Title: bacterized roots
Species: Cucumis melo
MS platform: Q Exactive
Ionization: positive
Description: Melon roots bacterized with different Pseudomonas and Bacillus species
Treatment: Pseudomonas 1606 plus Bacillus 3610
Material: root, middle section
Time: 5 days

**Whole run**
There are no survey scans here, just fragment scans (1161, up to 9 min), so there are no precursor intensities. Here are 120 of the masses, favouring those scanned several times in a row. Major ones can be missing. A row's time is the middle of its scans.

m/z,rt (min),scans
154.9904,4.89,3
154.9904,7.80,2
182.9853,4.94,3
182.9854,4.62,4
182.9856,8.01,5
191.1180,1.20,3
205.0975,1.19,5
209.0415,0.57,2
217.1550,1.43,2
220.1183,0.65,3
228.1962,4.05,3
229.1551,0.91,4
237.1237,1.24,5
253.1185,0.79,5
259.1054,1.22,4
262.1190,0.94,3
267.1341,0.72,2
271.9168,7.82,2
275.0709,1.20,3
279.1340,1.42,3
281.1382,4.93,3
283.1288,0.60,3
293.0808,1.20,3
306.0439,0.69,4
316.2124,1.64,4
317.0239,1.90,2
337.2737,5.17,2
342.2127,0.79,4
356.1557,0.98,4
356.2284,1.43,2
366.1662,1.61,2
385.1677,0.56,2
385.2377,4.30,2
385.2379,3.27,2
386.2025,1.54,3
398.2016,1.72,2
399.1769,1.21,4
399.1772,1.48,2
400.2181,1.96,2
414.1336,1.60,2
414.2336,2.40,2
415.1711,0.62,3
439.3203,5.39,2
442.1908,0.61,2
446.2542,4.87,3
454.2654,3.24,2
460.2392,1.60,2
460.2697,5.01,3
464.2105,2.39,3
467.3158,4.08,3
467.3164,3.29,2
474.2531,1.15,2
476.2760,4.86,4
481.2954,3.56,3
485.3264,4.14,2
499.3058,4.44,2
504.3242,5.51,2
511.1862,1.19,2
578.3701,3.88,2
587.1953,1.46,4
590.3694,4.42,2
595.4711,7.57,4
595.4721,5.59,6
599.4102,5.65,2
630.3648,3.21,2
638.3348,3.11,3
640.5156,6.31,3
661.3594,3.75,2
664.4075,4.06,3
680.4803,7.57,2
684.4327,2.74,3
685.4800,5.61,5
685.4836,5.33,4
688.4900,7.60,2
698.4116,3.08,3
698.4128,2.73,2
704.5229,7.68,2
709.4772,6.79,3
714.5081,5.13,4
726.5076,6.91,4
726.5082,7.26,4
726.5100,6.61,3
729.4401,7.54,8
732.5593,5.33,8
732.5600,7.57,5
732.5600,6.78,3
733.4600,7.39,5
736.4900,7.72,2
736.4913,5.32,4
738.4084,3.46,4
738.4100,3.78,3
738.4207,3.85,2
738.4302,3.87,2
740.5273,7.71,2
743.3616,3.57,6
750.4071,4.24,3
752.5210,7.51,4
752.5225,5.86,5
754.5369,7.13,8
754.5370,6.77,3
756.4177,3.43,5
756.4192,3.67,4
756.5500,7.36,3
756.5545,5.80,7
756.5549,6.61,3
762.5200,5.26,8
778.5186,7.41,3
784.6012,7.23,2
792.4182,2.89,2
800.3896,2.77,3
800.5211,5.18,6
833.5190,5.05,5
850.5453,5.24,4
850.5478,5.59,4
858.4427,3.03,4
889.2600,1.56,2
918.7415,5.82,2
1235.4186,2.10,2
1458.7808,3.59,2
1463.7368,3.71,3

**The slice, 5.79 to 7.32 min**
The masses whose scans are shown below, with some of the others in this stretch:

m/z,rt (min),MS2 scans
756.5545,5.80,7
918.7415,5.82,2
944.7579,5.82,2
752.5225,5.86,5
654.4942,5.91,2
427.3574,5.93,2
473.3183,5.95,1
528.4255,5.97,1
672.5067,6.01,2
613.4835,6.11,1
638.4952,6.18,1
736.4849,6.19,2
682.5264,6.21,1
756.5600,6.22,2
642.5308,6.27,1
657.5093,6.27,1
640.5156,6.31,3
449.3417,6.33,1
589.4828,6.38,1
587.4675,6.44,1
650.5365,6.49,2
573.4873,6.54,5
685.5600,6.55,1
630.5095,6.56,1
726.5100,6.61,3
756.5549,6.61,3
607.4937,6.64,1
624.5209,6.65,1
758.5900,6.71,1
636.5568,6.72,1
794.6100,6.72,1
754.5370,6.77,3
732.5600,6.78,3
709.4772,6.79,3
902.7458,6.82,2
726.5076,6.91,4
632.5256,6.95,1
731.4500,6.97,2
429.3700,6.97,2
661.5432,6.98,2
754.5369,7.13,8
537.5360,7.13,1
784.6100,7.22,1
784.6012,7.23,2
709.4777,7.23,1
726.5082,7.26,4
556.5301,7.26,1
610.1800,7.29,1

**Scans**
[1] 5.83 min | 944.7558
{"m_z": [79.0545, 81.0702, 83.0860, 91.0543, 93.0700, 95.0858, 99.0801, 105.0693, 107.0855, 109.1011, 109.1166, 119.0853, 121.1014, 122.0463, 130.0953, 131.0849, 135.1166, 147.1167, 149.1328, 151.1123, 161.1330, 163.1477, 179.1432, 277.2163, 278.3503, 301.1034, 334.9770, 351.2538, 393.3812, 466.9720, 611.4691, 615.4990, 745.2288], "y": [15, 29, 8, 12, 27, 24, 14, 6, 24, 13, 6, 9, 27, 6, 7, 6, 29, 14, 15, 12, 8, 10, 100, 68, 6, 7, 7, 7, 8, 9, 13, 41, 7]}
Small ions: 163.1477 C12H19+, 161.1330 C12H17+, 151.1123 C10H15O+, 149.1328 C11H17+, 147.1167 C11H15+, 135.1166 C10H15+, 131.0849 C10H11+, 121.1014 C9H13+, 119.0853 C9H11+, 109.1011 C8H13+, 107.0855 C8H11+, 105.0693 C8H9+, 95.0858 C7H11+, 93.0700 C7H9+, 91.0543 C7H7+, 83.0860 C6H11+, 81.0702 C6H9+, 79.0545 C6H7+.

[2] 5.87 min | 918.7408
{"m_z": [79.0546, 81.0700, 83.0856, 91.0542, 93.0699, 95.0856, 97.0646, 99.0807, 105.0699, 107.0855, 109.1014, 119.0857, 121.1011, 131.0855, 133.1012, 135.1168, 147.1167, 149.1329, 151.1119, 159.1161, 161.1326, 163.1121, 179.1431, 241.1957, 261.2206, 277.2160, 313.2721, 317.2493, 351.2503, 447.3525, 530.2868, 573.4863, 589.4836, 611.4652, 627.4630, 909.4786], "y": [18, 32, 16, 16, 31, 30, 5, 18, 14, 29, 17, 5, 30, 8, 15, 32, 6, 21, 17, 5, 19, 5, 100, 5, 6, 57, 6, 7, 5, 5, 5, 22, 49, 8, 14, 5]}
Small ions: 163.1121 C11H15O+, 161.1326 C12H17+, 151.1119 C10H15O+, 149.1329 C11H17+, 147.1167 C11H15+, 135.1168 C10H15+, 133.1012 C10H13+, 131.0855 C10H11+, 121.1011 C9H13+, 109.1014 C8H13+, 107.0855 C8H11+, 105.0699 C8H9+, 99.0807 C6H11O+, 97.0646 C6H9O+, 95.0856 C7H11+, 93.0699 C7H9+, 91.0542 C7H7+, 83.0856 C6H11+, 81.0700 C6H9+, 79.0546 C6H7+.

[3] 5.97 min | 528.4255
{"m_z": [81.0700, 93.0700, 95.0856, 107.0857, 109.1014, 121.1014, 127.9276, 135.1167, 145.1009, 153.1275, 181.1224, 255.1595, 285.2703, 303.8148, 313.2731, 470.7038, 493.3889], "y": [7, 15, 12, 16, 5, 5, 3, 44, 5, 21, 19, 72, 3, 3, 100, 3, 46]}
Ion formula probably C30H58NO6+.
Peak formulas, by exact mass:
81.0700: C6H9+
93.0700: C7H9+
95.0856: C7H11+
107.0857: C8H11+
109.1014: C8H13+
121.1014: C9H13+
135.1167: C10H15+
145.1009: C11H13+
153.1275: C10H17O+
181.1224: C11H17O2+
255.1595: C14H23O4+
313.2731: C19H37O3+
493.3889: C30H53O5+ (H2O + NH3 lost)

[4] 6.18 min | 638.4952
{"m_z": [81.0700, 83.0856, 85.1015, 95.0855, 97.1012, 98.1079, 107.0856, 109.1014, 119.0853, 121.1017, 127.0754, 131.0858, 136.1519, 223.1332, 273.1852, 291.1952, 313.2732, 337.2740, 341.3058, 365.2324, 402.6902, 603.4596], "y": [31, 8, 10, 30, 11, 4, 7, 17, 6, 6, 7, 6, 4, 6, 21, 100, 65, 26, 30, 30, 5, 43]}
Losses from the precursor: H2O + NH3 to 603.4596. Small ions: 131.0858 C10H11+, 127.0754 C7H11O2+, 121.1017 C9H13+, 119.0853 C9H11+, 109.1014 C8H13+, 107.0856 C8H11+, 97.1012 C7H13+, 95.0855 C7H11+, 85.1015 C6H13+, 83.0856 C6H11+, 81.0700 C6H9+.

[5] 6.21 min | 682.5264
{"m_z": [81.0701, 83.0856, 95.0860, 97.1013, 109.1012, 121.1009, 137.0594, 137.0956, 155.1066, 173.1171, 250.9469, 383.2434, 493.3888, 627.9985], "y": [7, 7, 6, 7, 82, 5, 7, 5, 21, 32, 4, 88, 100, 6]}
Ion formula probably C39H72NO8+.
Peak formulas, by exact mass:
81.0701: C6H9+
83.0856: C6H11+
95.0860: C7H11+
97.1013: C7H13+
109.1012: C8H13+
121.1009: C9H13+
137.0594: C8H9O2+
137.0956: C9H13O+
155.1066: C9H15O2+
173.1171: C9H17O3+
383.2434: C21H35O6+
493.3888: C30H53O5+ (C9H19NO3 lost)

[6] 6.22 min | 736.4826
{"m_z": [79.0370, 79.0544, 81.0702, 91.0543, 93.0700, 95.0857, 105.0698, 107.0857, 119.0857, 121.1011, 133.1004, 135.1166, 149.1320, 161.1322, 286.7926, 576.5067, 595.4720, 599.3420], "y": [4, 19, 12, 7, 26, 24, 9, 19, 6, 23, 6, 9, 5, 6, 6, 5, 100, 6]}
Small ions: 161.1322 C12H17+, 149.1320 C11H17+, 135.1166 C10H15+, 121.1011 C9H13+, 119.0857 C9H11+, 107.0857 C8H11+, 105.0698 C8H9+, 95.0857 C7H11+, 93.0700 C7H9+, 91.0543 C7H7+, 81.0702 C6H9+, 79.0544 C6H7+.

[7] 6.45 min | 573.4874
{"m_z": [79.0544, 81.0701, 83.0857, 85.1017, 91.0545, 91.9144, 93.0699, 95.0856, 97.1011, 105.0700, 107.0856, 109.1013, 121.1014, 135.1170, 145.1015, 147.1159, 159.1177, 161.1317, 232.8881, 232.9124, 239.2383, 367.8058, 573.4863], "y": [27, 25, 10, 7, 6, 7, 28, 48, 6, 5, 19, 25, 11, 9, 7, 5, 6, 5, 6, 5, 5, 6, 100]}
Tentative formulas, best first: C37H65O4+ 0.69. If C37H65O4+: fragment formulas: 161.1317 C12H17+, 159.1177 C12H15+, 147.1159 C11H15+, 145.1015 C11H13+, 135.1170 C10H15+, 121.1014 C9H13+, 109.1013 C8H13+, 107.0856 C8H11+, 105.0700 C8H9+, 97.1011 C7H13+, 95.0856 C7H11+, 93.0699 C7H9+, 91.0545 C7H7+, 85.1017 C6H13+, 83.0857 C6H11+, 81.0701 C6H9+, 79.0544 C6H7+.

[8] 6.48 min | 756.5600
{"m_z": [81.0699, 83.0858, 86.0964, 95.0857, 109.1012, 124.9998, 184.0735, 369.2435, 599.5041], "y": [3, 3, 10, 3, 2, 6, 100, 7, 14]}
Tentative formulas, best first: C40H79NNaO10+ 0.63. If right, neutral C40H79NO10, [M+Na]+. If C40H79NNaO10+: fragment formulas: 599.5041 C39H67O4+, 369.2435 C24H33O3+, 86.0964 C5H12N+.

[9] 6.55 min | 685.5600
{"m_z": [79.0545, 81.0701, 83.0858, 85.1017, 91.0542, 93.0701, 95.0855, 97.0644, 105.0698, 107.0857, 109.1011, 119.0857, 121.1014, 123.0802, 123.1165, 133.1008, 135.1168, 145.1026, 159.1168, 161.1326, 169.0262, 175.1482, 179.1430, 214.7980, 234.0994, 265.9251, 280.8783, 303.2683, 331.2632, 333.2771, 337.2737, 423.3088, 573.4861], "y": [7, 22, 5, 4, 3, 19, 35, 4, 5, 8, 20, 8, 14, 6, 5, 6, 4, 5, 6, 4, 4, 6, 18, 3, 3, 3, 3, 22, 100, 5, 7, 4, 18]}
Small ions: 159.1168 C12H15+, 133.1008 C10H13+, 123.1165 C9H15+, 121.1014 C9H13+, 119.0857 C9H11+, 109.1011 C8H13+, 107.0857 C8H11+, 95.0855 C7H11+, 93.0701 C7H9+, 83.0858 C6H11+, 81.0701 C6H9+, 79.0545 C6H7+. Tentative formulas, best first: C40H77O8+ 0.40.

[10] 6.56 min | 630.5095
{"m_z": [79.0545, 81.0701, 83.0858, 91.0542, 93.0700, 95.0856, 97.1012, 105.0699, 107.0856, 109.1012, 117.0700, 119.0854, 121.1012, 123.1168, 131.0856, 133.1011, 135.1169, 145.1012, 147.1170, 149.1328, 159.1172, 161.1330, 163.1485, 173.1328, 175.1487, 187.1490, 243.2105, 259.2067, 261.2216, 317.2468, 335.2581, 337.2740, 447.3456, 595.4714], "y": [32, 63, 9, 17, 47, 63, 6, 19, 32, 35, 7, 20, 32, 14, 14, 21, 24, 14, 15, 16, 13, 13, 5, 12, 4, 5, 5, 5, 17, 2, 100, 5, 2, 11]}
DG 18:3_18:3, C39H64O5, [M+NH4]+; diacylglycerol by its class-specific fragments.
Peak formulas, by exact mass:
79.0545: C6H7+
81.0701: C6H9+
83.0858: C6H11+
91.0542: C7H7+
93.0700: C7H9+
95.0856: C7H11+
97.1012: C7H13+
105.0699: C8H9+
107.0856: C8H11+
109.1012: C8H13+
117.0700: C9H9+
119.0854: C9H11+
121.1012: C9H13+
123.1168: C9H15+
131.0856: C10H11+
133.1011: C10H13+
135.1169: C10H15+
145.1012: C11H13+
147.1170: C11H15+
149.1328: C11H17+
159.1172: C12H15+
161.1330: C12H17+
163.1485: C12H19+
173.1328: C13H17+
175.1487: C13H19+
187.1490: C14H19+
243.2105: C18H27+
259.2067: C18H27O+
261.2216: C18H29O+
335.2581: C21H35O3+
337.2740: C21H37O3+
595.4714: C39H63O4+ (H2O + NH3 lost)

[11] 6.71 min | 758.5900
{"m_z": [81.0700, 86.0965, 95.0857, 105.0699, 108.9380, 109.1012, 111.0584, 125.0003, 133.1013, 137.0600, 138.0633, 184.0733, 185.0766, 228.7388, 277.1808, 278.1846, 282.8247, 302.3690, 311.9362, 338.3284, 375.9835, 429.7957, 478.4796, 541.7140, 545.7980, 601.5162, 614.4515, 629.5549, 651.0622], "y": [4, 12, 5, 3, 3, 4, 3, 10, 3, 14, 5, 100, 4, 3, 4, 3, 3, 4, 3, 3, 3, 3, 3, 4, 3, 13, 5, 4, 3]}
Small ions: 95.0857 C7H11+, 86.0965 C5H12N+.

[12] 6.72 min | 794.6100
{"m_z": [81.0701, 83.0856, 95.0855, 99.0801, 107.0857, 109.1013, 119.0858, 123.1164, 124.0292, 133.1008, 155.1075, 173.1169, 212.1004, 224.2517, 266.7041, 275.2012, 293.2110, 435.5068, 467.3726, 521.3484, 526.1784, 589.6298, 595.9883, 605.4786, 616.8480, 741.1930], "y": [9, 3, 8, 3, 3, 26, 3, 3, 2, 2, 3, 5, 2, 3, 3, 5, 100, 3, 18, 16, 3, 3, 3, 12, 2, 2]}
Small ions: 109.1013 C8H13+, 95.0855 C7H11+, 81.0701 C6H9+.

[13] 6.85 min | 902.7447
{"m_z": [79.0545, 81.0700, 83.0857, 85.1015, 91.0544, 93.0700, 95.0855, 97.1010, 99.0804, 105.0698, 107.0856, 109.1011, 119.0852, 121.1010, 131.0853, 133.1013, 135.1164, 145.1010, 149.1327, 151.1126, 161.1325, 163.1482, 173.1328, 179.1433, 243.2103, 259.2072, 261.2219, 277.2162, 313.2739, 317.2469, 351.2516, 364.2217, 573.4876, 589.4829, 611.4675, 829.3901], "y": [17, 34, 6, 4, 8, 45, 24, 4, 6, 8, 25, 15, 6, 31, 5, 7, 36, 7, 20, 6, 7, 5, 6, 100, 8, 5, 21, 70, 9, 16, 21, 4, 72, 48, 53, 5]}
Ion formula probably C55H100NO8+.
Peak formulas, by exact mass:
79.0545: C6H7+
81.0700: C6H9+
83.0857: C6H11+
85.1015: C6H13+
91.0544: C7H7+
93.0700: C7H9+
95.0855: C7H11+
97.1010: C7H13+
99.0804: C6H11O+
105.0698: C8H9+
107.0856: C8H11+
109.1011: C8H13+
119.0852: C9H11+
121.1010: C9H13+
131.0853: C10H11+
133.1013: C10H13+
135.1164: C10H15+
145.1010: C11H13+
149.1327: C11H17+
151.1126: C10H15O+
161.1325: C12H17+
163.1482: C12H19+
173.1328: C13H17+
179.1433: C12H19O+
243.2103: C18H27+
261.2219: C18H29O+
277.2162: C18H29O2+
313.2739: C19H37O3+
317.2469: C21H33O2+
351.2516: C21H35O4+
573.4876: C37H65O4+
589.4829: C37H65O5+

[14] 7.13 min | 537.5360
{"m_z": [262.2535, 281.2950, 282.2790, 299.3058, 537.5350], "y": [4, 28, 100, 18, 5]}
Likely N-[2-(hexadecanoylamino)ethyl]hexadecanamide, CCCCCCCCCCCCCCCC(=O)NCCNC(=O)CCCCCCCCCCCCCCC or a close isomer (C34H68N2O2, [M+H]+).
Peak formulas, by exact mass:
281.2950: C18H37N2+
282.2790: C18H36NO+
299.3058: C18H39N2O+
537.5350: C34H69N2O2+ precursor

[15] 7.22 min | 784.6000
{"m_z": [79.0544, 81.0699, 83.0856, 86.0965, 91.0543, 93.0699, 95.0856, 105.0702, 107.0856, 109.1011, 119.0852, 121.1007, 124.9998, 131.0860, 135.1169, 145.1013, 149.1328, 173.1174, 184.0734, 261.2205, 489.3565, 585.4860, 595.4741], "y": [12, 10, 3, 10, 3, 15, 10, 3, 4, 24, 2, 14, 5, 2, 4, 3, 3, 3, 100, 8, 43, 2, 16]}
Small ions: 121.1007 C9H13+, 109.1011 C8H13+, 95.0856 C7H11+, 93.0699 C7H9+, 86.0965 C5H12N+, 81.0699 C6H9+, 79.0544 C6H7+.

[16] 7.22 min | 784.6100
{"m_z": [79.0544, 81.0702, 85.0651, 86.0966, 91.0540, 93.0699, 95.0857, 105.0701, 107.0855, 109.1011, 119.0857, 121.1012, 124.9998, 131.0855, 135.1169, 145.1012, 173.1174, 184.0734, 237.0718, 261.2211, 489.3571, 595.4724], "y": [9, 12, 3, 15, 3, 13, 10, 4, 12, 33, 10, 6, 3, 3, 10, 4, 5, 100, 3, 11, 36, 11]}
Small ions: 135.1169 C10H15+, 121.1012 C9H13+, 119.0857 C9H11+, 109.1011 C8H13+, 107.0855 C8H11+, 95.0857 C7H11+, 93.0699 C7H9+, 86.0966 C5H12N+, 81.0702 C6H9+, 79.0544 C6H7+.

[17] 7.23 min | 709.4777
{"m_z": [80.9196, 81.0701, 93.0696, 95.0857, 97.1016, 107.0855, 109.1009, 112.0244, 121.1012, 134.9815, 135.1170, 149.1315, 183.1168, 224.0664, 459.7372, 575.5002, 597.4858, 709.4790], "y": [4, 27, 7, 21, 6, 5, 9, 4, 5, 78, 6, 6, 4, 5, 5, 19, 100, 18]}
Likely formula C38H71O8P ([M+Na]+, ion C38H71NaO8P+). Likely class: Glycerophospholipids.
Peak formulas, by exact mass:
81.0701: C6H9+
93.0696: C7H9+
95.0857: C7H11+
97.1016: C7H13+
107.0855: C8H11+
109.1009: C8H13+
121.1012: C9H13+
134.9815: CH5NaO4P+
135.1170: C10H15+
183.1168: C14H15+
575.5002: C35H68NaO4+ (C3H3O4P lost)
709.4790: C38H71NaO8P+ precursor

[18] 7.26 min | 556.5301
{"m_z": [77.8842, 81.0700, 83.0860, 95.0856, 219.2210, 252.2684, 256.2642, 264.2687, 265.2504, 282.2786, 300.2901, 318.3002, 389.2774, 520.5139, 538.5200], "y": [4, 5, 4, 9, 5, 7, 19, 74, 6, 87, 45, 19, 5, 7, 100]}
Probably Cer 34:0;O3, C34H69NO4, as [M+H]+.
Peak formulas, by exact mass:
81.0700: C6H9+
83.0860: C6H11+
95.0856: C7H11+
252.2684: C17H34N+
256.2642: C16H34NO+
264.2687: C18H34N+
282.2786: C18H36NO+
300.2901: C18H38NO2+
318.3002: C18H40NO3+
538.5200: C34H68NO3+ (H2O lost)

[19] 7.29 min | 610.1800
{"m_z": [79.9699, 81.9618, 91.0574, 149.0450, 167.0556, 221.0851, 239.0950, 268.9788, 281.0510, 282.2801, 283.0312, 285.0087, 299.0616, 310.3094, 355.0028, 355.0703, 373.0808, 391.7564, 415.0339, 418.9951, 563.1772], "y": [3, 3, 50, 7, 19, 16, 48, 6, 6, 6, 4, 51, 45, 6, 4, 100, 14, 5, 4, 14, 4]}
Likely siloxane background ion.

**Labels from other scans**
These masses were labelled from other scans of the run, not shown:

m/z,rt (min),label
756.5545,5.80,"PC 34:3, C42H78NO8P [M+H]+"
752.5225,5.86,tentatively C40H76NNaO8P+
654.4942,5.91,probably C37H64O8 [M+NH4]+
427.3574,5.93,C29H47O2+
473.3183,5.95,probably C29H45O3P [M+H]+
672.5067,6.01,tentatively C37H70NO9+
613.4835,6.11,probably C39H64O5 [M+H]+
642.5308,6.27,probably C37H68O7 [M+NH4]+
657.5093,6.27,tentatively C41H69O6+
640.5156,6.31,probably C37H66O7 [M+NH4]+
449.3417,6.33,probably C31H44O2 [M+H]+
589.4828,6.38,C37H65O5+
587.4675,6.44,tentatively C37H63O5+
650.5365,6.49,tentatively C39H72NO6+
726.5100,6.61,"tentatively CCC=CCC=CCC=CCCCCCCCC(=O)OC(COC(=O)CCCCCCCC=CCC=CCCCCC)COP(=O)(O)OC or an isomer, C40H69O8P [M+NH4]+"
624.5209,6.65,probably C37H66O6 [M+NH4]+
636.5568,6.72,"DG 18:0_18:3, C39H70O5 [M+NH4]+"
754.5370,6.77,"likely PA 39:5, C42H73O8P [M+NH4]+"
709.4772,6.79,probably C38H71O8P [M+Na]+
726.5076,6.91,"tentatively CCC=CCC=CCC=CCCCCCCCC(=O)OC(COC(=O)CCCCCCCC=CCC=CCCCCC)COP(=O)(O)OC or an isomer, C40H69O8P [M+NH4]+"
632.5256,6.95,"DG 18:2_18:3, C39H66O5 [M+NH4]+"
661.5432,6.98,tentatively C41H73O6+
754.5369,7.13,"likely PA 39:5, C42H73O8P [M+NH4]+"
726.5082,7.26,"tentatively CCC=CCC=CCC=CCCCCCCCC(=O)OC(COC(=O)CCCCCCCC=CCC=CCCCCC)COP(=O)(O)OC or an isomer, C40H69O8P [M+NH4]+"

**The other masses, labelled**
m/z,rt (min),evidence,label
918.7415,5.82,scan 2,no label
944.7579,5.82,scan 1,no label
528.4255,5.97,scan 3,tentatively C30H58NO6+
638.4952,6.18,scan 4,no label
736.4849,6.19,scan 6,no label
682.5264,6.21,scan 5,tentatively C39H72NO8+
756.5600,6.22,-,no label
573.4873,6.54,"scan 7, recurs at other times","no label (perhaps background, or a peak's tail)"
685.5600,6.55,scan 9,no label
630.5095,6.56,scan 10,"DG 18:3_18:3, C39H64O5 [M+NH4]+"
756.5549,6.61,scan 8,no label
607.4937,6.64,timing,probably [M+H]+ of the molecule that gives 624.5209 (C37H66O6)
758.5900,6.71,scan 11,no label
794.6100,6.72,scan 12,no label
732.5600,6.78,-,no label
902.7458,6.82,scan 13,tentatively C55H100NO8+
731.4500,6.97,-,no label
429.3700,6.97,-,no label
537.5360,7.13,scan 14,"likely N-[2-(hexadecanoylamino)ethyl]hexadecanamide or an isomer, C34H68N2O2 [M+H]+, usually a lab contaminant"
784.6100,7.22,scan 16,no label
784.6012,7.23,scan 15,no label
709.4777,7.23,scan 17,probably C38H71O8P [M+Na]+
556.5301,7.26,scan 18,"likely Cer 34:0;O3, C34H69NO4 [M+H]+"
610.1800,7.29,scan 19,probably a siloxane background ion

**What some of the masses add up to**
- At 6.65 min, 2 masses probably come from one molecule, C37H66O6: 624.5209 [M+NH4]+ and 607.4937 [M+H]+.